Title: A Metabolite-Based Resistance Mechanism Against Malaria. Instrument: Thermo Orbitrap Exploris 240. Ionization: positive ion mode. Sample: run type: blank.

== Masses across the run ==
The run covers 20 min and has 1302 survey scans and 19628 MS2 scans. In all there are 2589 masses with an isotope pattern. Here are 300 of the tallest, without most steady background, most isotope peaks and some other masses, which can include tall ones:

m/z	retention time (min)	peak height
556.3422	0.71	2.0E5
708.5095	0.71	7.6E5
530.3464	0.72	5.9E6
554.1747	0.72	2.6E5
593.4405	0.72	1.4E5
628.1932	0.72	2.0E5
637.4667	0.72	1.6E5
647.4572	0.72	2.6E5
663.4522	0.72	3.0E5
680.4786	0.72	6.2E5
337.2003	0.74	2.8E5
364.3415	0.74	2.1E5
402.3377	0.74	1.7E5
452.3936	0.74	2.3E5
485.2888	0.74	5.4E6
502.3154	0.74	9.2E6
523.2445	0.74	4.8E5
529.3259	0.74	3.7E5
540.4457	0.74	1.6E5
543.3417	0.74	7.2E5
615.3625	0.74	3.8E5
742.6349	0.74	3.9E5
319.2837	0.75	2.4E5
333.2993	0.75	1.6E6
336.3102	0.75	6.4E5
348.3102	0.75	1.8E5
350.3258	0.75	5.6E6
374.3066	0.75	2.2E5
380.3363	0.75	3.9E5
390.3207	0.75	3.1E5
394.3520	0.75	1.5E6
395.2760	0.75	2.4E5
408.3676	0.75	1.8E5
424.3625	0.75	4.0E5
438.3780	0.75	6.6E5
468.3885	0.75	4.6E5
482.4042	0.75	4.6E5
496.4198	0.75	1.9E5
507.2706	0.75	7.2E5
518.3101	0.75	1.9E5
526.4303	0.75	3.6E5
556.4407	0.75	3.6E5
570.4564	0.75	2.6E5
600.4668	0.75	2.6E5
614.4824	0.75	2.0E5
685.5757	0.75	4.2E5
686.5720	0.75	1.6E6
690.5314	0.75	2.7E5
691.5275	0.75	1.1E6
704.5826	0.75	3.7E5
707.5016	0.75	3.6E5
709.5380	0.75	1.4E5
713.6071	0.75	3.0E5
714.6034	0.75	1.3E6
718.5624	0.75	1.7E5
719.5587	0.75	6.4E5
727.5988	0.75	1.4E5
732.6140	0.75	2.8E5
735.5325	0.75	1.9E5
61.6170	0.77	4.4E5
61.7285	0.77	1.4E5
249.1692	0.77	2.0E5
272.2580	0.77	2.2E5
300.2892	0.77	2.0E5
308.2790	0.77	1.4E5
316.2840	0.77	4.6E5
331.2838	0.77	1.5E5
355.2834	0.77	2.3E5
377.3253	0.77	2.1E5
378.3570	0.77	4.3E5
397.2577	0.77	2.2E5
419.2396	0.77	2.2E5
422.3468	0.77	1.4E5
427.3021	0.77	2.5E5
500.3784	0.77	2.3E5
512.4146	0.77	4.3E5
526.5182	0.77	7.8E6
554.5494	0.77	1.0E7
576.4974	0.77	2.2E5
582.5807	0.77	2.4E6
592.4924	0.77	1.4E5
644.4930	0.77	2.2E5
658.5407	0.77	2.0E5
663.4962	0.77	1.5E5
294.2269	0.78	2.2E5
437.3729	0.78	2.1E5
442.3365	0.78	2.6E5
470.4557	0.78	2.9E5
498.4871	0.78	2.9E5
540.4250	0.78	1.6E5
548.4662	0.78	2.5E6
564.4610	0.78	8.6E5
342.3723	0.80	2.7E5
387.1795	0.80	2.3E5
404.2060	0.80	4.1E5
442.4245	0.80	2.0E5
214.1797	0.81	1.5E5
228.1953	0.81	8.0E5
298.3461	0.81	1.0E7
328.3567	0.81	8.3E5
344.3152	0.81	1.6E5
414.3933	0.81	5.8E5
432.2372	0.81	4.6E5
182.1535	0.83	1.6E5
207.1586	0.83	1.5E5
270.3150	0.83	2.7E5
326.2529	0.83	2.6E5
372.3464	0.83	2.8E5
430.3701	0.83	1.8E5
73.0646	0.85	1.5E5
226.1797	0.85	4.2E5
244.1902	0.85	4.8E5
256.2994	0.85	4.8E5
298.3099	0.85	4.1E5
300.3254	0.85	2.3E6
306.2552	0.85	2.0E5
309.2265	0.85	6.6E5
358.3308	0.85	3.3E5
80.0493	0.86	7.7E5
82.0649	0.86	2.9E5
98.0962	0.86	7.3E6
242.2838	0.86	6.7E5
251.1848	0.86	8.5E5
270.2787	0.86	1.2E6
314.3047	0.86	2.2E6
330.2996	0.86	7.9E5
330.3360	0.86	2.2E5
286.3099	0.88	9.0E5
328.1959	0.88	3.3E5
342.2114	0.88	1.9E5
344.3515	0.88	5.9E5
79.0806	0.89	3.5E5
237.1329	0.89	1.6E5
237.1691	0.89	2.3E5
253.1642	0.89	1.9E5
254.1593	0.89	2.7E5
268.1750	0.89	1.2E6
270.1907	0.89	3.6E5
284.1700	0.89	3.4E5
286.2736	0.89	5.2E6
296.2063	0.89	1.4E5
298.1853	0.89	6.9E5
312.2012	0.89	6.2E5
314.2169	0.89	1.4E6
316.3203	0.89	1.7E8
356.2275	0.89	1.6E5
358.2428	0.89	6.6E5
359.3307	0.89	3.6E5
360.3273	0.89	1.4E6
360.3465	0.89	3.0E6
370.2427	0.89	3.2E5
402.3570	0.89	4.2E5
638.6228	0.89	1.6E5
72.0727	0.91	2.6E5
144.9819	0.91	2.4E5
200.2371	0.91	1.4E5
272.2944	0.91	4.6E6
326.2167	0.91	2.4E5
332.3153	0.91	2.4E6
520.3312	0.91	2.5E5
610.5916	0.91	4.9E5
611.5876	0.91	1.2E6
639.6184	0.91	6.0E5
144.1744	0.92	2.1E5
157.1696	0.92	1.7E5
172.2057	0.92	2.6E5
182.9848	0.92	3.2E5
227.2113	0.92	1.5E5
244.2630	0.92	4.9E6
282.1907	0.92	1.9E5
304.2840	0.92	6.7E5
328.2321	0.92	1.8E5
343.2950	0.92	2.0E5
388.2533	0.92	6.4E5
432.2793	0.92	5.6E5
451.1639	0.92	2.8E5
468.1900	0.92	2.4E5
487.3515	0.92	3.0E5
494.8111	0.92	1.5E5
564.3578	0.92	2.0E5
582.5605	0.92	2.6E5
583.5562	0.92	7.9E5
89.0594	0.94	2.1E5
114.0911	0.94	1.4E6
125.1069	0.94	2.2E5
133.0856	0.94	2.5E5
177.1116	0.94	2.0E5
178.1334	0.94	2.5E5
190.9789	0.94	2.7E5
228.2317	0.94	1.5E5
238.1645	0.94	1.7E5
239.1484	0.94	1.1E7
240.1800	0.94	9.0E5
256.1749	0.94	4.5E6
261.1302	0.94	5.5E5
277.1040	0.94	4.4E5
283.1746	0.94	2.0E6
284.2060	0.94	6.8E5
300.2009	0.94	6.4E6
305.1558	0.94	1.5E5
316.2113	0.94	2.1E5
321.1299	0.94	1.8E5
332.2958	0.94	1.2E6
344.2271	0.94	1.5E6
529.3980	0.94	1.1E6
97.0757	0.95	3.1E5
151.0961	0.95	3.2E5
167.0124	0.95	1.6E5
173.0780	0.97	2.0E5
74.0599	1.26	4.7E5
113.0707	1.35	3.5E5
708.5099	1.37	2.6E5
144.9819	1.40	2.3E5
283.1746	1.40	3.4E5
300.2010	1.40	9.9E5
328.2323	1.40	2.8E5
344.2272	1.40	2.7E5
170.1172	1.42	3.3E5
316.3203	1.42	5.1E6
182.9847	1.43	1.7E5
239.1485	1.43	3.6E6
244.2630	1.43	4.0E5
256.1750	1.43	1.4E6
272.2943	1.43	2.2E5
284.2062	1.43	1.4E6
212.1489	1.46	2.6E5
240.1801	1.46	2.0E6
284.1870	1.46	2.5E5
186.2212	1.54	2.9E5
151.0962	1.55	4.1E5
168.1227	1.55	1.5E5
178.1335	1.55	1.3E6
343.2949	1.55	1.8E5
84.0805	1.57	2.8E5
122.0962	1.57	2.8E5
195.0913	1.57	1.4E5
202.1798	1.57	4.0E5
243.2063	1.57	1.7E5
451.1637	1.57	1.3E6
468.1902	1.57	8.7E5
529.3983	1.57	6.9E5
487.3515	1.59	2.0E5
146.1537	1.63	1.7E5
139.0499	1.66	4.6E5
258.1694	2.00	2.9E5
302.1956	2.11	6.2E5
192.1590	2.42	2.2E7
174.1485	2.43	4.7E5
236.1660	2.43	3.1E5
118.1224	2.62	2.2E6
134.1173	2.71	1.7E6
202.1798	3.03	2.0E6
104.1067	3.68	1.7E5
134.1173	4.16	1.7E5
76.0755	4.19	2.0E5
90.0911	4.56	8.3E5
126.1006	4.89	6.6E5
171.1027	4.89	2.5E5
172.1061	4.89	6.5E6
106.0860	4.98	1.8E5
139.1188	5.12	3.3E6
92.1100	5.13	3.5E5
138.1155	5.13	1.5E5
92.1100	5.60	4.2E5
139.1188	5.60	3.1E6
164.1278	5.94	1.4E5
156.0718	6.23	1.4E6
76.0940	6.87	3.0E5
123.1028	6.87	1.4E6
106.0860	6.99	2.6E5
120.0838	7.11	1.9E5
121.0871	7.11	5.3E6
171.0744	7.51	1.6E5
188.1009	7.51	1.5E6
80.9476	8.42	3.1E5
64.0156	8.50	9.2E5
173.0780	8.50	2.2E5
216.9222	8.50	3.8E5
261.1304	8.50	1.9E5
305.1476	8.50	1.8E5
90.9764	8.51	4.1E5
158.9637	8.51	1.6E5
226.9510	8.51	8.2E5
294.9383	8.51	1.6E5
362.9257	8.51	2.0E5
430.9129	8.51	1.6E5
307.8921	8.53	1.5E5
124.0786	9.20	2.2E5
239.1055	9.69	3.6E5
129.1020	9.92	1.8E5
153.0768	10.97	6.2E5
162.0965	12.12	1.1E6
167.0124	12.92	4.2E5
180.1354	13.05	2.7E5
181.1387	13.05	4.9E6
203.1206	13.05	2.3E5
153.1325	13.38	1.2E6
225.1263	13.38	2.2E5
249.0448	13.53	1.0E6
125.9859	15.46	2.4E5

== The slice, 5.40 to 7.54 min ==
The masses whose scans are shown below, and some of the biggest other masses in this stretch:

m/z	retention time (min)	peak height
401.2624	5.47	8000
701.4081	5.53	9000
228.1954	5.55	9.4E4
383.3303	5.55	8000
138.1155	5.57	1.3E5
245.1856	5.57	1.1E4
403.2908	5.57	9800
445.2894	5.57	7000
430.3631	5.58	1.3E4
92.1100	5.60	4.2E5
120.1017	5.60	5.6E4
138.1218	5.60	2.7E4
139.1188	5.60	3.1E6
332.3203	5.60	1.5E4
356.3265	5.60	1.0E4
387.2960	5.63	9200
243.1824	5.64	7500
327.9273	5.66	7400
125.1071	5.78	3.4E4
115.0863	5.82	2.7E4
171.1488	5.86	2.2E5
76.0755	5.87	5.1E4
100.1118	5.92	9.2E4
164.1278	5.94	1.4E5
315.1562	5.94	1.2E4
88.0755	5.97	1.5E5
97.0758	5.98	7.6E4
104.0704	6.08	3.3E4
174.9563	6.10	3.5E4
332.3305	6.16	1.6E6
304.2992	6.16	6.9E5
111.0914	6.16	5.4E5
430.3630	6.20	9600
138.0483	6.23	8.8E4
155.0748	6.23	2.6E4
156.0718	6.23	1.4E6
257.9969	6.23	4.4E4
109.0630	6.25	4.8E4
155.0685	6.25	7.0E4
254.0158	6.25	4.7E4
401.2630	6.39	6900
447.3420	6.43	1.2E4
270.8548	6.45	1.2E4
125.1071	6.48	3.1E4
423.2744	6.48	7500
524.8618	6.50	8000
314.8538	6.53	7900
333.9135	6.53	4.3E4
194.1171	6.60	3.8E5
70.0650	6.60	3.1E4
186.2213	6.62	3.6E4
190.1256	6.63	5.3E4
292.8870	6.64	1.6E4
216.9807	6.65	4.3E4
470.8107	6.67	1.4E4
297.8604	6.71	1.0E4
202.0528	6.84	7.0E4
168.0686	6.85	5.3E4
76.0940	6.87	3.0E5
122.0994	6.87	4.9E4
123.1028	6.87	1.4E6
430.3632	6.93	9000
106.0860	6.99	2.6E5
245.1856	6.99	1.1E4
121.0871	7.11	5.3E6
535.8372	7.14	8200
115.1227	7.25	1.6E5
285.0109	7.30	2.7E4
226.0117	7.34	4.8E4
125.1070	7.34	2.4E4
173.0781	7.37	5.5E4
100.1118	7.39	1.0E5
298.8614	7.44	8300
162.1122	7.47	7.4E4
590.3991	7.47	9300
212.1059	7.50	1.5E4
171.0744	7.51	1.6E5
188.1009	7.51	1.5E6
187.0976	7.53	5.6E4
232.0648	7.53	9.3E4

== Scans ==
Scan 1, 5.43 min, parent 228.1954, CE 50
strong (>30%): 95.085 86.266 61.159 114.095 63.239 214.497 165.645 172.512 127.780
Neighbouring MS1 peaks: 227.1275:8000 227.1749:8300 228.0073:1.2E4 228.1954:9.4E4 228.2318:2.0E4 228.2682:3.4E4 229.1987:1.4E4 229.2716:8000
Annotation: Composition C13H26NO2+; not identified further. This scan alone may not settle the call. Much of the strong signal is not assigned to this ion.

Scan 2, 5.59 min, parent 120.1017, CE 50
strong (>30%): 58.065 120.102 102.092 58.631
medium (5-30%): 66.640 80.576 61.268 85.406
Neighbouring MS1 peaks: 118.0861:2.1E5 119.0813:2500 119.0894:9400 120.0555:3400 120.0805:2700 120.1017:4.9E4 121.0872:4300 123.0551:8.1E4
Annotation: [M+H]+ of C5H13NO2, probably Methyldiethanolamine, CN(CCO)CCO. Likely class: Organonitrogen compounds.
Possible structures for C5H13NO2 [M+H]+ (probability):
- Methyldiethanolamine, CN(CCO)CCO, p=0.70
- not listed, p=0.30
Annotated peaks:
- 120.102 C5H14NO2+ (precursor)
- 102.092 C5H12NO+
- 58.065 C3H8N+

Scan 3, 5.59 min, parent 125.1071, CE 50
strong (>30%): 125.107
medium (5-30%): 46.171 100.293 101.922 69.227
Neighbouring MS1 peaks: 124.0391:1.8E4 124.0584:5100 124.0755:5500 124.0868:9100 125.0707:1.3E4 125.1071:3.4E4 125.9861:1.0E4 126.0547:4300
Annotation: Ion formula probably C7H13N2+. This scan alone may not settle the call.

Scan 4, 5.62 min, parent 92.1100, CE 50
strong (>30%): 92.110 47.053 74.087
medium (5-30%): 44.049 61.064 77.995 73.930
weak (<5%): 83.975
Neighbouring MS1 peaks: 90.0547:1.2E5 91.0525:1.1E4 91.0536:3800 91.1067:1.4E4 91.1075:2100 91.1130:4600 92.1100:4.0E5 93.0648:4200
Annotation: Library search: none. No confident formula. Mass differences fit C2H7N to 47.053.

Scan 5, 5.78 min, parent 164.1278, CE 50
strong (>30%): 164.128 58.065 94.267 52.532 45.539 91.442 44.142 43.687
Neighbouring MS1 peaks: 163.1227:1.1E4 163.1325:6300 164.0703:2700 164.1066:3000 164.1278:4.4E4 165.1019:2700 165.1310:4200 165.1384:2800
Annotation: Composition C7H18NO3+; not identified further. This scan alone may not settle the call. Much of the strong signal is not assigned to this ion.

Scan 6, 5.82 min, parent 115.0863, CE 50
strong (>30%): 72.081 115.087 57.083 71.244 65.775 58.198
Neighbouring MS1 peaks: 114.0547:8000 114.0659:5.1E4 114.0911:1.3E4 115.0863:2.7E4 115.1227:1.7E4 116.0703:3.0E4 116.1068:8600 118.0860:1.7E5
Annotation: Composition C5H11N2O+; not identified further. Another ion of the same compound would help confirm this. Much of the strong signal is not assigned to this ion. The spectrum may be mixed.

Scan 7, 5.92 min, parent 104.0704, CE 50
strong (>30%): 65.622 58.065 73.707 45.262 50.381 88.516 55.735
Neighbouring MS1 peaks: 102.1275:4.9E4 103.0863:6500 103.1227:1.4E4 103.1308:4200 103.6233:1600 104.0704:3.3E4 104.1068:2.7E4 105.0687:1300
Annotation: Composition C4H10NO2+; not identified further. This scan alone may not settle the call. Much of the strong signal is not assigned to this ion.

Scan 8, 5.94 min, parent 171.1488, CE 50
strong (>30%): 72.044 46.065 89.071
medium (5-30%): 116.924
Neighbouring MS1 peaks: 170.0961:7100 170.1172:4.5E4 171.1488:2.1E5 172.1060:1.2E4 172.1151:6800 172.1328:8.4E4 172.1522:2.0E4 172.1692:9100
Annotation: Composition C9H19N2O+; not identified further. Likely class: Organic carbonic acids and derivatives.
Annotated peaks:
- 89.071 C3H9N2O+
- 72.044 C3H6NO+
- 46.065 C2H8N+

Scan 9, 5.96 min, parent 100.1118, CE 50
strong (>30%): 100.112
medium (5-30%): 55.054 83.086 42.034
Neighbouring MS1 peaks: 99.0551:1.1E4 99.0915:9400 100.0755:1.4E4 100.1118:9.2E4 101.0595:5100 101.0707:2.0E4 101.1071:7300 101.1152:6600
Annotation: Composition C6H14N+; not identified further.
Possible structures for C6H13N [M+H]+ (probability):
- 1,2-dimethylcyclobutan-1-amine, CC1CCC1(C)N, p=0.18
- 2,3-dimethylcyclobutan-1-amine, CC1CC(N)C1C, p=0.11
- Cyclohexylamine, NC1CCCCC1, p=0.11
- 4-Methylpiperidine, CC1CCNCC1, p=0.03
- not listed, p=0.57
Annotated peaks:
- 100.112 C6H14N+ (precursor)
- 83.086 C6H11+
- 55.054 C4H7+
- 42.034 C2H4N+

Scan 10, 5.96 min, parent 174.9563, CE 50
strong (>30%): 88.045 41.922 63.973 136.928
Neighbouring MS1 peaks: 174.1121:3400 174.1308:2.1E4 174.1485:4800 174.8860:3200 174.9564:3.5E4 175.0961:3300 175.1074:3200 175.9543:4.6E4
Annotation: Likely inorganic or metal-containing ion.

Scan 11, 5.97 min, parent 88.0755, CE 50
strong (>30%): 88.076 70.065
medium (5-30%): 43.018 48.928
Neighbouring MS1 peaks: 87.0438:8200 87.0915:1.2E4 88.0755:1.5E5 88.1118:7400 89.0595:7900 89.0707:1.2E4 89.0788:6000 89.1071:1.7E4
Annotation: Composition C4H10NO+; not identified further. Possibly formed in the source.
Annotated peaks:
- 88.076 C4H10NO+ (precursor)
- 70.065 C4H8N+
- 43.018 C2H3O+

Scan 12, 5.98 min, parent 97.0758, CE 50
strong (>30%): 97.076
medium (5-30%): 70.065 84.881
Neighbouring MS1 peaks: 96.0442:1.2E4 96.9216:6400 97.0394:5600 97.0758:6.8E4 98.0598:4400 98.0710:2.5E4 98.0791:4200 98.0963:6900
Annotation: Composition C5H9N2+; not identified further.
Annotated peaks:
- 97.076 C5H9N2+ (precursor)
- 70.065 C4H8N+

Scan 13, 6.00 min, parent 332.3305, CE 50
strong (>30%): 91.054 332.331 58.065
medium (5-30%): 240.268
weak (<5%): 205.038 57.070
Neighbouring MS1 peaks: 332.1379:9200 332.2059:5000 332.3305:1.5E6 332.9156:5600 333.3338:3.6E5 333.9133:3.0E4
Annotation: Composition C23H42N+; not identified further. Likely class: Benzene and substituted derivatives.
Annotated peaks:
- 332.331 C23H42N+ (precursor)
- 240.268 C16H34N+
- 91.054 C7H7+
- 58.065 C3H8N+

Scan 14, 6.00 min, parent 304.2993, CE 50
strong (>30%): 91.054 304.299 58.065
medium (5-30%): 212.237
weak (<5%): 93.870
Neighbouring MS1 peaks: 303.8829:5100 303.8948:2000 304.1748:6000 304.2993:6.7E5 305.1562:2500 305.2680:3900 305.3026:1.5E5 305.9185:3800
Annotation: [M]+ of C21H38N: Benzododecinium, CCCCCCCCCCCC[N+](C)(C)Cc1ccccc1, or an isomer much like it. Likely class: Benzene and substituted derivatives.
Annotated peaks:
- 304.299 C21H38N+ (precursor)
- 212.237 C14H30N+
- 91.054 C7H7+
- 58.065 C3H8N+

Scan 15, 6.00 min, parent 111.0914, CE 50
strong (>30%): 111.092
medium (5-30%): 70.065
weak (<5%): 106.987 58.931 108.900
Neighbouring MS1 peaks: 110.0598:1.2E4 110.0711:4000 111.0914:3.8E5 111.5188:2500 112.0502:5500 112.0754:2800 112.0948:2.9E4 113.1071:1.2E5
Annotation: Composition C6H11N2+; not identified further.
Annotated peaks:
- 111.092 C6H11N2+ (precursor)
- 70.065 C4H8N+

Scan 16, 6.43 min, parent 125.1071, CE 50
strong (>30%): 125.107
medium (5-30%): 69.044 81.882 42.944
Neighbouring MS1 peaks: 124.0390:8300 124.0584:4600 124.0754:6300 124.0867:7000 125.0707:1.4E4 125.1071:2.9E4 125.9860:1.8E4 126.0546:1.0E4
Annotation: Composition C7H13N2+; not identified further.

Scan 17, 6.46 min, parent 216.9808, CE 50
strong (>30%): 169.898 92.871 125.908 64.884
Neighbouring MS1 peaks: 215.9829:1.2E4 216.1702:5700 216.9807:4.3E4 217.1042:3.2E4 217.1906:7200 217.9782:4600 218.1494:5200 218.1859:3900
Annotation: Likely inorganic or metal-containing ion. The spectrum may be mixed.

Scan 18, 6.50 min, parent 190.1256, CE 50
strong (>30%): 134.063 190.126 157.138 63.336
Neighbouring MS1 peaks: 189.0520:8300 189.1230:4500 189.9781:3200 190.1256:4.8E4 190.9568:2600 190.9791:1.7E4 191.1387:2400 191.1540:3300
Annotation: Ion formula probably C9H20NOS+. This scan alone may not settle the call.

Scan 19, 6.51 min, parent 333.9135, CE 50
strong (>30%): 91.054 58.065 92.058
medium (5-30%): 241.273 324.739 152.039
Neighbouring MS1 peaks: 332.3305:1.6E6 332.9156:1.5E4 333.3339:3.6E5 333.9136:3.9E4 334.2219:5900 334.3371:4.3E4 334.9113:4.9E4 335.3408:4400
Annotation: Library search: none. No confident formula. The spectrum may be mixed.

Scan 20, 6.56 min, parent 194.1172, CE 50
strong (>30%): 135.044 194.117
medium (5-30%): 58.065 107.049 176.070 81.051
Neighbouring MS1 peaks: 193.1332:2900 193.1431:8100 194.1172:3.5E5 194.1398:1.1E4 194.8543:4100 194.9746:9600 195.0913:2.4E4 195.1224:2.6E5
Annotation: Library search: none. No confident formula. Mass differences fit C3H9N to 135.044.

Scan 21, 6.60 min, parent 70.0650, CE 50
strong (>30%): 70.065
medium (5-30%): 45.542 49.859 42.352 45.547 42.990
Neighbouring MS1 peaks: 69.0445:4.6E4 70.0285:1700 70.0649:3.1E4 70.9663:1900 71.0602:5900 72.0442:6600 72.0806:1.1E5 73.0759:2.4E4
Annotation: Ion formula probably C4H8N+. Possibly formed in the source. Much of the strong signal is not assigned to this ion.

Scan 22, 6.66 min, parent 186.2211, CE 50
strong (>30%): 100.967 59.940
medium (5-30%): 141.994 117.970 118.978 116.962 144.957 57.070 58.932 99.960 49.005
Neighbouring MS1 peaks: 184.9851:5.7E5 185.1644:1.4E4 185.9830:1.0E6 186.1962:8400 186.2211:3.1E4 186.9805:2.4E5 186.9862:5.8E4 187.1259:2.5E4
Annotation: Ion formula probably C12H28N+. This scan alone may not settle the call. Much of the strong signal is not assigned to this ion. The spectrum may be mixed.

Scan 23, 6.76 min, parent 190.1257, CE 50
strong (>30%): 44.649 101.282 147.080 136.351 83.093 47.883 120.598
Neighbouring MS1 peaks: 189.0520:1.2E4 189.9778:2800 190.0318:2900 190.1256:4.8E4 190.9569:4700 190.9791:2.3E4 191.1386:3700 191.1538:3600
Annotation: Ion formula probably C9H20NOS+. This scan alone may not settle the call. Much of the strong signal is not assigned to this ion.

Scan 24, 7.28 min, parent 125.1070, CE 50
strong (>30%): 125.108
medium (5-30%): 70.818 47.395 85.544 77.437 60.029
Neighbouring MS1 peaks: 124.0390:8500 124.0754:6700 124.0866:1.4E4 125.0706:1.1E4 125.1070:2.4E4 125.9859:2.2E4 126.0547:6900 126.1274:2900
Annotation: Ion formula probably C7H13N2+. Another ion of the same compound would help confirm this.

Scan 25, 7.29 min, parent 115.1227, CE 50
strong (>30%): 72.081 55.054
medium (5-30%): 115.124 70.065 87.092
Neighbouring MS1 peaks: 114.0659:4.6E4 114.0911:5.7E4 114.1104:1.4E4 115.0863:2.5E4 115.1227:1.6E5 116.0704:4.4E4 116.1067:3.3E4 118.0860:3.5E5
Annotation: Ion C6H15N2+, likely [M+H]+ of C6H14N2; structure open.
Possible structures for C6H14N2 [M+H]+ (probability):
- 2,4,5-trimethylimidazolidine, CC1NC(C)C(C)N1, p=0.05
- 2-methyl-1,3-diazepane, CC1NCCCCN1, p=0.04
- N'-ethenylbutane-1,4-diamine, C=CNCCCCN, p=0.04
- 2-(aziridin-1-yl)-2-methylpropan-1-amine, CC(C)(CN)N1CC1, p=0.03
- not listed, p=0.84
Annotated peaks:
- 115.124 C6H15N2+ (precursor)
- 87.092 C4H11N2+
- 72.081 C4H10N+
- 70.065 C4H8N+
- 55.054 C4H7+

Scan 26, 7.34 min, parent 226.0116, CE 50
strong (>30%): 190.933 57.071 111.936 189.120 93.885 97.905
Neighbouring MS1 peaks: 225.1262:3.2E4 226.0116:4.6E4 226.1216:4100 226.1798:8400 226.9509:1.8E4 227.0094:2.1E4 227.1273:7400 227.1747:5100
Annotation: Likely inorganic or metal-containing ion.

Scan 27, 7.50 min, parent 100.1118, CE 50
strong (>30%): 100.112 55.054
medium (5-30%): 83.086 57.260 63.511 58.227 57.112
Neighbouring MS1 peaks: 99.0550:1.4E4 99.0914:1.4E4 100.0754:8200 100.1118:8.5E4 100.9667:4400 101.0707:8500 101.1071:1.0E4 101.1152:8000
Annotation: Composition C6H14N+; not identified further.
Annotated peaks:
- 100.112 C6H14N+ (precursor)
- 83.086 C6H11+
- 55.054 C4H7+

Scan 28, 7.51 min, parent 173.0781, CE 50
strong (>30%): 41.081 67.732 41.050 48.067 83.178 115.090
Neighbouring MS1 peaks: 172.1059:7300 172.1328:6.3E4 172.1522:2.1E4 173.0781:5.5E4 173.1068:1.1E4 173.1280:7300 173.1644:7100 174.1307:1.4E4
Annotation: Ion formula probably C6H14NaO4+. Another ion of the same compound would help confirm this. Much of the strong signal is not assigned to this ion.

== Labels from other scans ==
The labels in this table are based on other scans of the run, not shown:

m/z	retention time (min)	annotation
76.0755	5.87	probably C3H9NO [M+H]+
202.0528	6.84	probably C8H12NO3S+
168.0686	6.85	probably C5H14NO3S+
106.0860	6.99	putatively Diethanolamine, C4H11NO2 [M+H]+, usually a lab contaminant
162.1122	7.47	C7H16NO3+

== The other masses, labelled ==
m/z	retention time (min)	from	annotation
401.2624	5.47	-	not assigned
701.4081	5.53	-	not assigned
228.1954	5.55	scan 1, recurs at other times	probably C13H26NO2+ (the spectrum may be mixed) (perhaps background, or a peak's tail)
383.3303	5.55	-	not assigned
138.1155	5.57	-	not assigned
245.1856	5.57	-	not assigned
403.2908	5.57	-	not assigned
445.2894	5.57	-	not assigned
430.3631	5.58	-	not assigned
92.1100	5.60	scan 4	not assigned
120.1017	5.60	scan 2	likely Methyldiethanolamine, C5H13NO2 [M+H]+, usually a lab contaminant
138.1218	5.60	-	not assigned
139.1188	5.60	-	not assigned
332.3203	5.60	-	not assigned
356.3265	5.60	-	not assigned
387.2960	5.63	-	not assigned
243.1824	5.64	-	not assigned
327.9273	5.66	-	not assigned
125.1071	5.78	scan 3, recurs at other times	tentatively C7H13N2+ (perhaps background, or a peak's tail)
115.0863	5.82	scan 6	probably C5H11N2O+ (the spectrum may be mixed)
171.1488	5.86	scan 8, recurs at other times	C9H19N2O+ (perhaps background, or a peak's tail)
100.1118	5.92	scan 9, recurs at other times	C6H14N+ (perhaps background, or a peak's tail)
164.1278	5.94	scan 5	probably C7H18NO3+ (the spectrum may be mixed)
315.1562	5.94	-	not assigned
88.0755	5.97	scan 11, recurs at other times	C4H10NO+ (perhaps background, or a peak's tail)
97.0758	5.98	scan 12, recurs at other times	C5H9N2+ (perhaps background, or a peak's tail)
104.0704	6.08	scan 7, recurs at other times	probably C4H10NO2+ (the spectrum may be mixed) (perhaps background, or a peak's tail)
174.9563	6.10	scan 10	probably an inorganic or metal-containing ion
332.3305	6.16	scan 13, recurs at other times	C23H42N+ (perhaps background, or a peak's tail)
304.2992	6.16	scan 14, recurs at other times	Benzododecinium or an isomer, C21H38N [M]+, usually a lab contaminant (perhaps background, or a peak's tail)
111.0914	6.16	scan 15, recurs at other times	C6H11N2+ (perhaps background, or a peak's tail)
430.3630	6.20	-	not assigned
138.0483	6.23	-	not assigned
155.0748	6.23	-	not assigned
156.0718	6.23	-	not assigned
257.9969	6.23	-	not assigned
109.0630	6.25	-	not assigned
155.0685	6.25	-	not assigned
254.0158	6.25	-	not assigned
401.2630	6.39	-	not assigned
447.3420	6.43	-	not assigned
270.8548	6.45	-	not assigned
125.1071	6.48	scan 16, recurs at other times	probably C7H13N2+ (perhaps background, or a peak's tail)
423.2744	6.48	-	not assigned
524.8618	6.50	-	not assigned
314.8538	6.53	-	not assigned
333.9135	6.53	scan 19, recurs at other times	not assigned (perhaps background, or a peak's tail)
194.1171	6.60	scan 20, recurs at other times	not assigned (perhaps background, or a peak's tail)
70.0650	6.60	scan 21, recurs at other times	tentatively C4H8N+ (the spectrum may be mixed) (perhaps background, or a peak's tail)
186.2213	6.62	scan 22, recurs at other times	tentatively C12H28N+ (the spectrum may be mixed) (perhaps background, or a peak's tail)
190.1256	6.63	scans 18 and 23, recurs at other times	tentatively C9H20NOS+ (perhaps background, or a peak's tail)
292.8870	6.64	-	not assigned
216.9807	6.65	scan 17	probably an inorganic or metal-containing ion
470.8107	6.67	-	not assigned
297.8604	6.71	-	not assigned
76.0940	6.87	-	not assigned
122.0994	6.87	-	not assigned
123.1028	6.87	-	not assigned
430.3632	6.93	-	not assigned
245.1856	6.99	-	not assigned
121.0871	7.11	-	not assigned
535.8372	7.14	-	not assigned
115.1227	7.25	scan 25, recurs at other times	probably C6H14N2 [M+H]+ (perhaps background, or a peak's tail)
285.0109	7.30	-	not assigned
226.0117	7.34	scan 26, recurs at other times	probably an inorganic or metal-containing ion (perhaps background, or a peak's tail)
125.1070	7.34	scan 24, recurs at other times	tentatively C7H13N2+ (perhaps background, or a peak's tail)
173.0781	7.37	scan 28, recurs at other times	tentatively C6H14NaO4+ (the spectrum may be mixed) (perhaps background, or a peak's tail)
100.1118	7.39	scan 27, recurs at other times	C6H14N+ (perhaps background, or a peak's tail)
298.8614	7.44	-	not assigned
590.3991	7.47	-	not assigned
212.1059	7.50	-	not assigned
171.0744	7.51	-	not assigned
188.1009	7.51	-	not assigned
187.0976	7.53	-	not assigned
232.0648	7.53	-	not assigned